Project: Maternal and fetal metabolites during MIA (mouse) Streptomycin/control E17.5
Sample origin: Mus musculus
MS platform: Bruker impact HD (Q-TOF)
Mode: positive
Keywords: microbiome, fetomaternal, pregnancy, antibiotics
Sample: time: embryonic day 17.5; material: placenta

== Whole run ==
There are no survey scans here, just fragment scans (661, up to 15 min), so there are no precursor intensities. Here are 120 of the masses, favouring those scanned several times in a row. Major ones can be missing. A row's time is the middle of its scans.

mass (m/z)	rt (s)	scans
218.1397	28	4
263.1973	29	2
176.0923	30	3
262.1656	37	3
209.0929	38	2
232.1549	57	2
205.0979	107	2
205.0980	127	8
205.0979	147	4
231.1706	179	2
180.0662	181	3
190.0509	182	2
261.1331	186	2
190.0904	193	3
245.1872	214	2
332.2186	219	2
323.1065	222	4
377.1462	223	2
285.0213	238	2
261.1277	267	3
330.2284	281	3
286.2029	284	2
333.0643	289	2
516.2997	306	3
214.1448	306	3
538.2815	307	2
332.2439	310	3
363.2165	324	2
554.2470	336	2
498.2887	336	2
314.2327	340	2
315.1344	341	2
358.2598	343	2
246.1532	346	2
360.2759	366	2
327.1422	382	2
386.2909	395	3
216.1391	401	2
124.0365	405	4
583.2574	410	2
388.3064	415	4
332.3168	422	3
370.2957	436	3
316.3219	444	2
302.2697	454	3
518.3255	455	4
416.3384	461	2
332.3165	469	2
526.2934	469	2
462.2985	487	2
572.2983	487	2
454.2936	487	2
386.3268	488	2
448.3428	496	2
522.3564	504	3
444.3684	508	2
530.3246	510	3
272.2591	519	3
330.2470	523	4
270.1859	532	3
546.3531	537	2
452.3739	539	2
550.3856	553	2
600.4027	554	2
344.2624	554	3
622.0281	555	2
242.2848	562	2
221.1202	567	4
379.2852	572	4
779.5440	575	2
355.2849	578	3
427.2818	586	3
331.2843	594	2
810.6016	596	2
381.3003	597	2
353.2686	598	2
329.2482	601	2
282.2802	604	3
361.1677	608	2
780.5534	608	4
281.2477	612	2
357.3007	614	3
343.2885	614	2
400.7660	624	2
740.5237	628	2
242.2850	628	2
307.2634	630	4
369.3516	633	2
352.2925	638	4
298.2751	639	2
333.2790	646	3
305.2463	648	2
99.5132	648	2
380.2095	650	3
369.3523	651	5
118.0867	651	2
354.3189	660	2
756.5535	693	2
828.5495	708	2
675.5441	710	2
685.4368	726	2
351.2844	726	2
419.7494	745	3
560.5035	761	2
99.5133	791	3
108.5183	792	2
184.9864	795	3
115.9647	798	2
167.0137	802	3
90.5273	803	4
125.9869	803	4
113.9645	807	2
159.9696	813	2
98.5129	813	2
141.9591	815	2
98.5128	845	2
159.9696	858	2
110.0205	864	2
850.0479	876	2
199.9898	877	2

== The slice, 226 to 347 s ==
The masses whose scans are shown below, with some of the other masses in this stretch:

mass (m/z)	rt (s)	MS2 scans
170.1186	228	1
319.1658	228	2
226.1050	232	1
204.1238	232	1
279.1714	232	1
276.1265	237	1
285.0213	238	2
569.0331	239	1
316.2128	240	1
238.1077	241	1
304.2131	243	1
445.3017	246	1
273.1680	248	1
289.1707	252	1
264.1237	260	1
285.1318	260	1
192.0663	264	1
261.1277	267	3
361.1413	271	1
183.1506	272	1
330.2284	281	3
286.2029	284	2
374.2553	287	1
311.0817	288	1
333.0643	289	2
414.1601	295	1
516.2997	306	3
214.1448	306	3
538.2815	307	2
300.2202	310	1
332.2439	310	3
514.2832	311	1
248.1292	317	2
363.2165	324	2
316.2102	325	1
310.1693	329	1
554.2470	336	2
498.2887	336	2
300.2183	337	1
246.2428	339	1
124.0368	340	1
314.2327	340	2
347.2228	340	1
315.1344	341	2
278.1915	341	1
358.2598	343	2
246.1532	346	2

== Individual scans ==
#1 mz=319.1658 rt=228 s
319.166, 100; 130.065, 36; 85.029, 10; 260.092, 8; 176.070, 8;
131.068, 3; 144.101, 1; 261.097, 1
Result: Tentatively C[N+](C)(C)CC(CC(=O)[O-])OC(=O)Cc1c[nH]c2ccccc12 (C17H22N2O4, [M+H]+). Estimated probability 0.64. Likely class: Indoles and derivatives.
Peaks: 319.166 = C17H23N2O4+ precursor; 260.092 = C14H14NO4+ loss of C3H9N; 176.070 = C10H10NO2+; 130.065 = C9H8N+; 85.029 = C4H5O2+
Possible structures for C17H22N2O4 [M+H]+ (probability): C[N+](C)(C)CC(CC(=O)[O-])OC(=O)Cc1c[nH]c2ccccc12, p=0.64; something else, p=0.36

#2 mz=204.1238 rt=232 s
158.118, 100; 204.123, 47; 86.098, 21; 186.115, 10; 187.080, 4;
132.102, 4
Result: The ion is C9H18NO4+. Estimated probability 0.97. Likely class: Carboxylic acids and derivatives. This scan alone may not settle the call.
Peaks: 204.123 = C9H18NO4+ precursor; 158.118 = C8H16NO2+ loss of CH2O2; 86.098 = C5H12N+

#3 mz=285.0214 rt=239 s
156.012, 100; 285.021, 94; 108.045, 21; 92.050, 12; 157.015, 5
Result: Sulfachloropyridazine, Nc1ccc(S(=O)(=O)Nc2ccc(Cl)nn2)cc1 or a close isomer (C10H9ClN4O2S, [M+H]+). Estimated probability 0.95. Likely class: Benzene and substituted derivatives.
Peaks: 285.021 = C10H10ClN4O2S+ precursor; 156.012 = C6H6NO2S+; 108.045 = C6H6NO+; 92.050 = C6H6N+
Possible structures for C10H9ClN4O2S [M+H]+ (probability): Sulfachloropyridazine, Nc1ccc(S(=O)(=O)Nc2ccc(Cl)nn2)cc1, p=0.46; Sulfaclozine, Nc1ccc(S(=O)(=O)Nc2cncc(Cl)n2)cc1, p=0.04; something else, p=0.50

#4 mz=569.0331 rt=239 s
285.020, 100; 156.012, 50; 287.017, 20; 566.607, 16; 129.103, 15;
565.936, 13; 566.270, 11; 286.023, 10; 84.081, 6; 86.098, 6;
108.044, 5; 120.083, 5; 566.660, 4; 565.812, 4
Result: Appears at about the same time as scan 3, and the two masses fit one molecule, C10H9ClN4O2S, as [M+H]+ there and [2M+H]+ here. Without that clue: The ion at 285.020 would be the monomer if this is a proton-bound dimer. Fragments with one fitting formula: 129.103 C6H13N2O+, 84.081 C5H10N+. Formula: undetermined. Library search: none.

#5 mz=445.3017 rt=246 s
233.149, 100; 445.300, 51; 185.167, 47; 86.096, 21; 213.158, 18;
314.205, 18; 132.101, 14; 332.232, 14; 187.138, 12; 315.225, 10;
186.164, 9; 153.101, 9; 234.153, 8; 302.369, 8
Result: Fragments with one fitting formula: 86.096 C5H12N+. Formula: undetermined. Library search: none.

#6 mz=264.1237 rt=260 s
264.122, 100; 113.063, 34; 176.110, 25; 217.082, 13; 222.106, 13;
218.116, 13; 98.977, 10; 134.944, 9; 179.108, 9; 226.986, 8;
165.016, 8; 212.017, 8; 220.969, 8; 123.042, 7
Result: The ion is C14H18NO4+. This scan alone may not settle the call.

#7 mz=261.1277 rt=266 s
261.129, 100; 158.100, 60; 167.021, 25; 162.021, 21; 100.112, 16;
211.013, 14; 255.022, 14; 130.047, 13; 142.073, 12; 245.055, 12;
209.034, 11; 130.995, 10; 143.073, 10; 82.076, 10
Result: Ion formula probably C11H21N2O3S+. This scan alone may not settle the call.

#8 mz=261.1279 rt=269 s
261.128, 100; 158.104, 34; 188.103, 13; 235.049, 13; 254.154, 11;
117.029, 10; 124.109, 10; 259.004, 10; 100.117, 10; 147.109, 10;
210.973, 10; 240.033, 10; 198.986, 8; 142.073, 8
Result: Ion formula probably C11H21N2O3S+. This scan alone may not settle the call.

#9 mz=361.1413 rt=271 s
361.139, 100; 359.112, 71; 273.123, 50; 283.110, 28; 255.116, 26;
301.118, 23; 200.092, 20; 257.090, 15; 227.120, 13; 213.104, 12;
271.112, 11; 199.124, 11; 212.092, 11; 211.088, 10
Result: Ion formula probably C18H21N2O6+. This scan alone may not settle the call. Estimated probability 0.65.
Peaks: 361.139 = C18H21N2O6+ precursor; 301.118 = C16H17N2O4+ loss of C2H4O2; 283.110 = C16H15N2O3+ loss of C2H6O3; 273.123 = C15H17N2O3+ loss of C3H4O3; 257.090 = C11H15NO6+•; 212.092 = C10H14NO4+; 211.088 = C13H11N2O+; 200.092 = C9H14NO4+; 199.124 = C13H15N2+

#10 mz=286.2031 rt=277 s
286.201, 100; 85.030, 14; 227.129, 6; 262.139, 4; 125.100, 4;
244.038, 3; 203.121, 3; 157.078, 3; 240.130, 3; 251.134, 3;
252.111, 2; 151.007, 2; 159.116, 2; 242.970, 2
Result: Ion formula probably C15H28NO4+. This scan alone may not settle the call.

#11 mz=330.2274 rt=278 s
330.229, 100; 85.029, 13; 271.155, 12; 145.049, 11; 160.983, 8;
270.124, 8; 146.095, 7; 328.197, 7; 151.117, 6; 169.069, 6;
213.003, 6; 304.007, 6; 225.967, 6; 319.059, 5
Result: Ion formula probably C17H32NO5+.

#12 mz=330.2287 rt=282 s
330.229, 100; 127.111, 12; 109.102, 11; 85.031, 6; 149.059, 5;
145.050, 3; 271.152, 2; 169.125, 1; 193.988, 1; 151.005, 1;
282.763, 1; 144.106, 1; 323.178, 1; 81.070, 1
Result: Ion formula probably C17H32NO5+. This scan alone may not settle the call. Estimated probability 0.89.
Peaks: 330.229 = C17H32NO5+ precursor; 149.059 = C9H9O2+; 145.050 = C6H9O4+; 127.111 = C8H15O+; 109.102 = C8H13+; 81.070 = C6H9+

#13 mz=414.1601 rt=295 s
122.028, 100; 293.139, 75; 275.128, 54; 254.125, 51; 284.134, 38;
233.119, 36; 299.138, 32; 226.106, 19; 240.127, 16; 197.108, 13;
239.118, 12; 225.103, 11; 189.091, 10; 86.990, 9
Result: Ranked ion formulas (unconfirmed): C19H28NO7S+, score 0.09. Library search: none.

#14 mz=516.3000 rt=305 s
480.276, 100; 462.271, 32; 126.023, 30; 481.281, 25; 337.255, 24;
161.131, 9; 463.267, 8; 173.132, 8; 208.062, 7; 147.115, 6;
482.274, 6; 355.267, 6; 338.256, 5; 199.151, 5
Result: The ion is C26H46NO7S+. This scan alone may not settle the call.

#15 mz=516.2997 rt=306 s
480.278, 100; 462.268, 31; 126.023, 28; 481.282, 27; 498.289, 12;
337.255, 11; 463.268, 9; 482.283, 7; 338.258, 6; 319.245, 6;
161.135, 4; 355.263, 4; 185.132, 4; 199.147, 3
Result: taurohyocholic acid, CC(CCC(=O)NCCS(=O)(=O)O)C1CCC2C3C(O)C(O)C4CC(O)CCC4(C)C3CCC12C or a close isomer (C26H45NO7S, [M+H]+). Estimated probability 0.94. Likely class: Steroids and steroid derivatives.
Peaks: 498.289 = C26H44NO6S+ loss of H2O; 480.278 = C26H42NO5S+ loss of 2 H2O; 462.268 = C26H40NO4S+ loss of 3 H2O; 319.245 = C21H35S+; 161.135 = C9H21S+; 126.023 = C2H8NO3S+
Possible structures for C26H45NO7S [M+H]+ (probability): taurohyocholic acid, CC(CCC(=O)NCCS(=O)(=O)O)C1CCC2C3C(O)C(O)C4CC(O)CCC4(C)C3CCC12C, p=0.41; CC(CCC(=O)NCCS(=O)(=O)O)C1CCC2C3CC(O)C4CC(O)CCC4(C)C3CC(O)C12C, p=0.07; CC(CCC(=O)NCCS(=O)(=O)O)C1CCC2C3(O)CCC4CC(O)CCC4(C)C3CC(O)C12C, p=0.05; something else, p=0.47

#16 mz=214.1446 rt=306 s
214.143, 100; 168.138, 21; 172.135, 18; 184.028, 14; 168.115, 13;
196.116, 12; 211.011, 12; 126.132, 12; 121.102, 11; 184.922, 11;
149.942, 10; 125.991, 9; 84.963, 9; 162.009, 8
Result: Ion formula probably C11H20NO3+.

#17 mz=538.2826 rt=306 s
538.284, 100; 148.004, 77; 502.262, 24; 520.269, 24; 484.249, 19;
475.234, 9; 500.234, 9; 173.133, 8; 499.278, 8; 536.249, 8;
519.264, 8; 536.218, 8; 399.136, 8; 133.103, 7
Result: Elutes with scan 15, and the two masses fit one molecule, C26H45NO7S, as [M+H]+ there and [M+Na]+ here. That would make the ion C26H45NNaO7S+.
Peaks: 538.284 = C26H45NNaO7S+ precursor; 173.133 = C13H17+

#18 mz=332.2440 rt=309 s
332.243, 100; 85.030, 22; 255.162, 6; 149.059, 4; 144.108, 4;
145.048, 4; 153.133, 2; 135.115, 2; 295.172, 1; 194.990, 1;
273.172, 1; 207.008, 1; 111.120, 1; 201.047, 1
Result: Ion formula probably C17H34NO5+. This scan alone may not settle the call. Estimated probability 0.77.
Peaks: 332.243 = C17H34NO5+ precursor; 273.172 = C14H25O5+ loss of C3H9N; 85.030 = C4H5O2+

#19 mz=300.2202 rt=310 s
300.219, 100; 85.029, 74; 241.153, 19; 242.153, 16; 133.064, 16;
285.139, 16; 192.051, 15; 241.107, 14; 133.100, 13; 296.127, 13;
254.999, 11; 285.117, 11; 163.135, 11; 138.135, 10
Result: Fragments with one fitting formula: 85.029 C4H5O2+. Formula: undetermined. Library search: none.

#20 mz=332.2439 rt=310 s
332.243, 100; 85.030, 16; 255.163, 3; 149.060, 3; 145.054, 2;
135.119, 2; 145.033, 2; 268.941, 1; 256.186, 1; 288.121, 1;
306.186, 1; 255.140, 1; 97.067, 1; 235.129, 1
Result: Ion formula probably C17H34NO5+.

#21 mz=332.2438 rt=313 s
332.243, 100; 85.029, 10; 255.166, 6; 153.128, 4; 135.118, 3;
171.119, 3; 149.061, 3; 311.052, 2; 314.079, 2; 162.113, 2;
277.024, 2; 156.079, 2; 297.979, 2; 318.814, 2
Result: Lipid: CAR 10:0;O (C17H33NO5, [M+H]+).
Peaks: 332.243 = C17H34NO5+ precursor; 162.113 = C7H16NO3+; 153.128 = C10H17O+; 149.061 = C9H9O2+; 85.029 = C4H5O2+

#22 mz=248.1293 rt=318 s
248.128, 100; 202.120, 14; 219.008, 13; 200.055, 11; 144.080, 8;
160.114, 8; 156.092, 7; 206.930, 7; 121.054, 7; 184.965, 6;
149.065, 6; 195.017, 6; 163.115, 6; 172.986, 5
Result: Ion formula probably C14H18NO3+. This scan alone may not settle the call.

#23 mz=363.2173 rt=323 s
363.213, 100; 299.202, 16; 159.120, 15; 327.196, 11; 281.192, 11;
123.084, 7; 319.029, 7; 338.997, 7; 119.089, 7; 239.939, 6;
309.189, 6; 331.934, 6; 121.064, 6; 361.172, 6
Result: Precursor loses 2 H2O to 327.196, CH2O2 + H2O to 299.202. Formula: undetermined. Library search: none.

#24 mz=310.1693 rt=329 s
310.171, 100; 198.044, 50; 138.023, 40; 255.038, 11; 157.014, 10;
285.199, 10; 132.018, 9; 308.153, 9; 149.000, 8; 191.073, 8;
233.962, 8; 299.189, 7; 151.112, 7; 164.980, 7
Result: Fragments with one fitting formula: 151.112 C10H15O+. Ranked ion formulas (unconfirmed): C13H28NO5S+, score 0.22. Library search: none.

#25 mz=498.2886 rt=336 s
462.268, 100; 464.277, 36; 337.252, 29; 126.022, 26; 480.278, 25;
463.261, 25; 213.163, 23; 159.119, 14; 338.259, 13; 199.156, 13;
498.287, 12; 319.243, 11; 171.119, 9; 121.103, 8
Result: The ion is C26H44NO6S+. Estimated probability 0.99. Likely class: Steroids and steroid derivatives.
Peaks: 498.287 = C26H44NO6S+ precursor; 480.278 = C26H42NO5S+ loss of H2O; 462.268 = C26H40NO4S+ loss of 2 H2O; 337.252 = C24H33O+; 319.243 = C24H31+; 213.163 = C16H21+; 126.022 = C2H8NO3S+

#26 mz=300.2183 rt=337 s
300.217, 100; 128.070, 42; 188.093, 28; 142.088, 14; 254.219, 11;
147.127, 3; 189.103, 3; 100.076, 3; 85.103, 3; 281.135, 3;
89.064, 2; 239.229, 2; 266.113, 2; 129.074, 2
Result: Ion formula probably C16H30NO4+. This scan alone may not settle the call.

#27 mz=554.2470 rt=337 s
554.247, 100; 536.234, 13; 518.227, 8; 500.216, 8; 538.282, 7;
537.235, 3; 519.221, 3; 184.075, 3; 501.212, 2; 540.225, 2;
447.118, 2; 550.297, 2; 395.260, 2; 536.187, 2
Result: Precursor loses 2 H2O to 518.227, 3 H2O to 500.216. Ranked ion formulas (unconfirmed): C23H40NO14+, score 0.50; C30H34F2N3O5+, score 0.11. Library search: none.

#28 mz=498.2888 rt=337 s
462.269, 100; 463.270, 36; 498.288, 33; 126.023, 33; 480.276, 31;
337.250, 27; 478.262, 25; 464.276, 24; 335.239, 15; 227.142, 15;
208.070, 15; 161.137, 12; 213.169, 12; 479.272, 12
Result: The ion is C26H44NO6S+.

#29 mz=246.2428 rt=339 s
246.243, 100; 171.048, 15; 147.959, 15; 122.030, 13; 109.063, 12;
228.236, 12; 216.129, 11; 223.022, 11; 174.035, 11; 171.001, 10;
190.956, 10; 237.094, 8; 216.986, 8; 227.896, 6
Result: Ion formula probably C14H32NO2+. This scan alone may not settle the call.

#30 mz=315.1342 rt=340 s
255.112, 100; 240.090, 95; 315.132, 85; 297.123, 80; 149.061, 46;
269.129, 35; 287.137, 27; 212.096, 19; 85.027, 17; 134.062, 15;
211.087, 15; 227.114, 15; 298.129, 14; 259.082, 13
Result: Precursor loses H2O to 297.123, CH2O2 to 269.129, C2H4O2 to 255.112. Ranked ion formulas (unconfirmed): C17H19N2O4+, score 0.91. The first would be C17H18N2O4 as [M+H]+. If C17H19N2O4+: assigned product ions: 297.123 C17H17N2O3+, 269.129 C16H17N2O2+, 255.112 C15H15N2O2+, 211.087 C13H11N2O+. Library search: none.

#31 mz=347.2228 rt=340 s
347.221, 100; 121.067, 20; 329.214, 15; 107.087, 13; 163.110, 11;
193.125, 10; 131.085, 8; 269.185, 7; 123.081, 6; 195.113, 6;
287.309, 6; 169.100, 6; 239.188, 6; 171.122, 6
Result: Ion formula probably C21H31O4+.

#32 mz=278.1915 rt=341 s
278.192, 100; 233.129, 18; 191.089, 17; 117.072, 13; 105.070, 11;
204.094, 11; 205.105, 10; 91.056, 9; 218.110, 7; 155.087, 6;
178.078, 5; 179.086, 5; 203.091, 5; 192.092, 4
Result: The ion is C20H24N+. This scan alone may not settle the call.

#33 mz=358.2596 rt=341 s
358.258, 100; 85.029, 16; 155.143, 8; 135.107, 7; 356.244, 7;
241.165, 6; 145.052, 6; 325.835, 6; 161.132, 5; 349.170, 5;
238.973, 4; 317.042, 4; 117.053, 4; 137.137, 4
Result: Ion formula probably C19H36NO5+.

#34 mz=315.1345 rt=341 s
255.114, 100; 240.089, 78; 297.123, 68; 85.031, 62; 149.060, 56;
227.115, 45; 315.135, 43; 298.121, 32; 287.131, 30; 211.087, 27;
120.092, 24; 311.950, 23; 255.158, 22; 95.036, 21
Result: Likely formula C17H18N2O4 ([M+H]+, ion C17H19N2O4+).

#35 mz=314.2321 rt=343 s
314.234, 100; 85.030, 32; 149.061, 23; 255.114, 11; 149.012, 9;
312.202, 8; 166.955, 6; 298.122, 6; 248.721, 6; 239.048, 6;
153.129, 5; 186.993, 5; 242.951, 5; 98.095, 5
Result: Ion formula probably C17H32NO4+. This scan alone may not settle the call.

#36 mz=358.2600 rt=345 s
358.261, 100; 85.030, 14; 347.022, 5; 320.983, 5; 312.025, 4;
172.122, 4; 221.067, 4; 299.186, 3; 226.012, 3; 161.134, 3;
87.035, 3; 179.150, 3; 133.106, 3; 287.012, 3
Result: Lipid: CAR 12:1;O (C19H35NO5, [M+H]+).
Peaks: 358.261 = C19H36NO5+ precursor; 299.186 = C16H27O5+ loss of C3H9N; 161.134 = C12H17+

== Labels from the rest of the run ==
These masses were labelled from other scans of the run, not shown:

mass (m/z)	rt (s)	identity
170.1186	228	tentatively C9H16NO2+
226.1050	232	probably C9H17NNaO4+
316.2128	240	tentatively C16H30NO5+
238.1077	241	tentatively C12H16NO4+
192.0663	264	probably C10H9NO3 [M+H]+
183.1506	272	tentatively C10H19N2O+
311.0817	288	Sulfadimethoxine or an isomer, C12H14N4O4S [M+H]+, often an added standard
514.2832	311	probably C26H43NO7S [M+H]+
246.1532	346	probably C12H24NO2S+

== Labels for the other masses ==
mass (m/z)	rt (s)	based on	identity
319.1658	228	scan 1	tentatively C[N+](C)(C)CC(CC(=O)[O-])OC(=O)Cc1c[nH]c2ccccc12, C17H22N2O4 [M+H]+
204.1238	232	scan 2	probably C9H18NO4+
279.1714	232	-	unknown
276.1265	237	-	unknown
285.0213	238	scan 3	Sulfachloropyridazine or an isomer, C10H9ClN4O2S [M+H]+, often an added standard
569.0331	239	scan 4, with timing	probably [2M+H]+ of the molecule that gives 285.0213 (Sulfachloropyridazine or an isomer), often an added standard
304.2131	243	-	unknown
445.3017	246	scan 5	unknown
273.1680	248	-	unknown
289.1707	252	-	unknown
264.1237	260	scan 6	probably C14H18NO4+
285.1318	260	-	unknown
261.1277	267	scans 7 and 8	tentatively C11H21N2O3S+
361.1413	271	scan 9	tentatively C18H21N2O6+
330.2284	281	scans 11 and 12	tentatively C17H32NO5+
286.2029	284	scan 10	tentatively C15H28NO4+
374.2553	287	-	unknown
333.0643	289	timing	probably [M+Na]+ of the molecule that gives 311.0817 (Sulfadimethoxine or an isomer), often an added standard
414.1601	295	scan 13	unknown
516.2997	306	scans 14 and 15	taurohyocholic acid or an isomer, C26H45NO7S [M+H]+
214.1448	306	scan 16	tentatively C11H20NO3+
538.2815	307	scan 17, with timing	probably [M+Na]+ of the molecule that gives 516.2997 (taurohyocholic acid or an isomer)
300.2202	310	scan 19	unknown
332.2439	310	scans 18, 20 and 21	CAR 10:0;O, C17H33NO5 [M+H]+
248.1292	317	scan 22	tentatively C14H18NO3+
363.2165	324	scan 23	unknown
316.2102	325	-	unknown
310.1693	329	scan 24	unknown
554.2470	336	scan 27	unknown
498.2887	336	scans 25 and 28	C26H44NO6S+
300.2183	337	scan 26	tentatively C16H30NO4+
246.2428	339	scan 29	tentatively C14H32NO2+
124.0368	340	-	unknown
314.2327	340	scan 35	tentatively C17H32NO4+
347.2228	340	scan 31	tentatively C21H31O4+
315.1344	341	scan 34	probably C17H18N2O4 [M+H]+
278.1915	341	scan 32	probably C20H24N+
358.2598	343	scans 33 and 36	CAR 12:1;O, C19H35NO5 [M+H]+

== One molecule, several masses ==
- At 238 s, 2 masses probably come from one molecule, Sulfachloropyridazine or an isomer (C10H9ClN4O2S), often an added standard: 285.0213 [M+H]+ and 569.0331 [2M+H]+.
- At 288 s, 2 masses probably come from one molecule, Sulfadimethoxine or an isomer (C12H14N4O4S), often an added standard: 311.0817 [M+H]+ and 333.0643 [M+Na]+.
- At 306 s, 2 masses probably come from one molecule, taurohyocholic acid or an isomer (C26H45NO7S): 516.2997 [M+H]+ and 538.2815 [M+Na]+.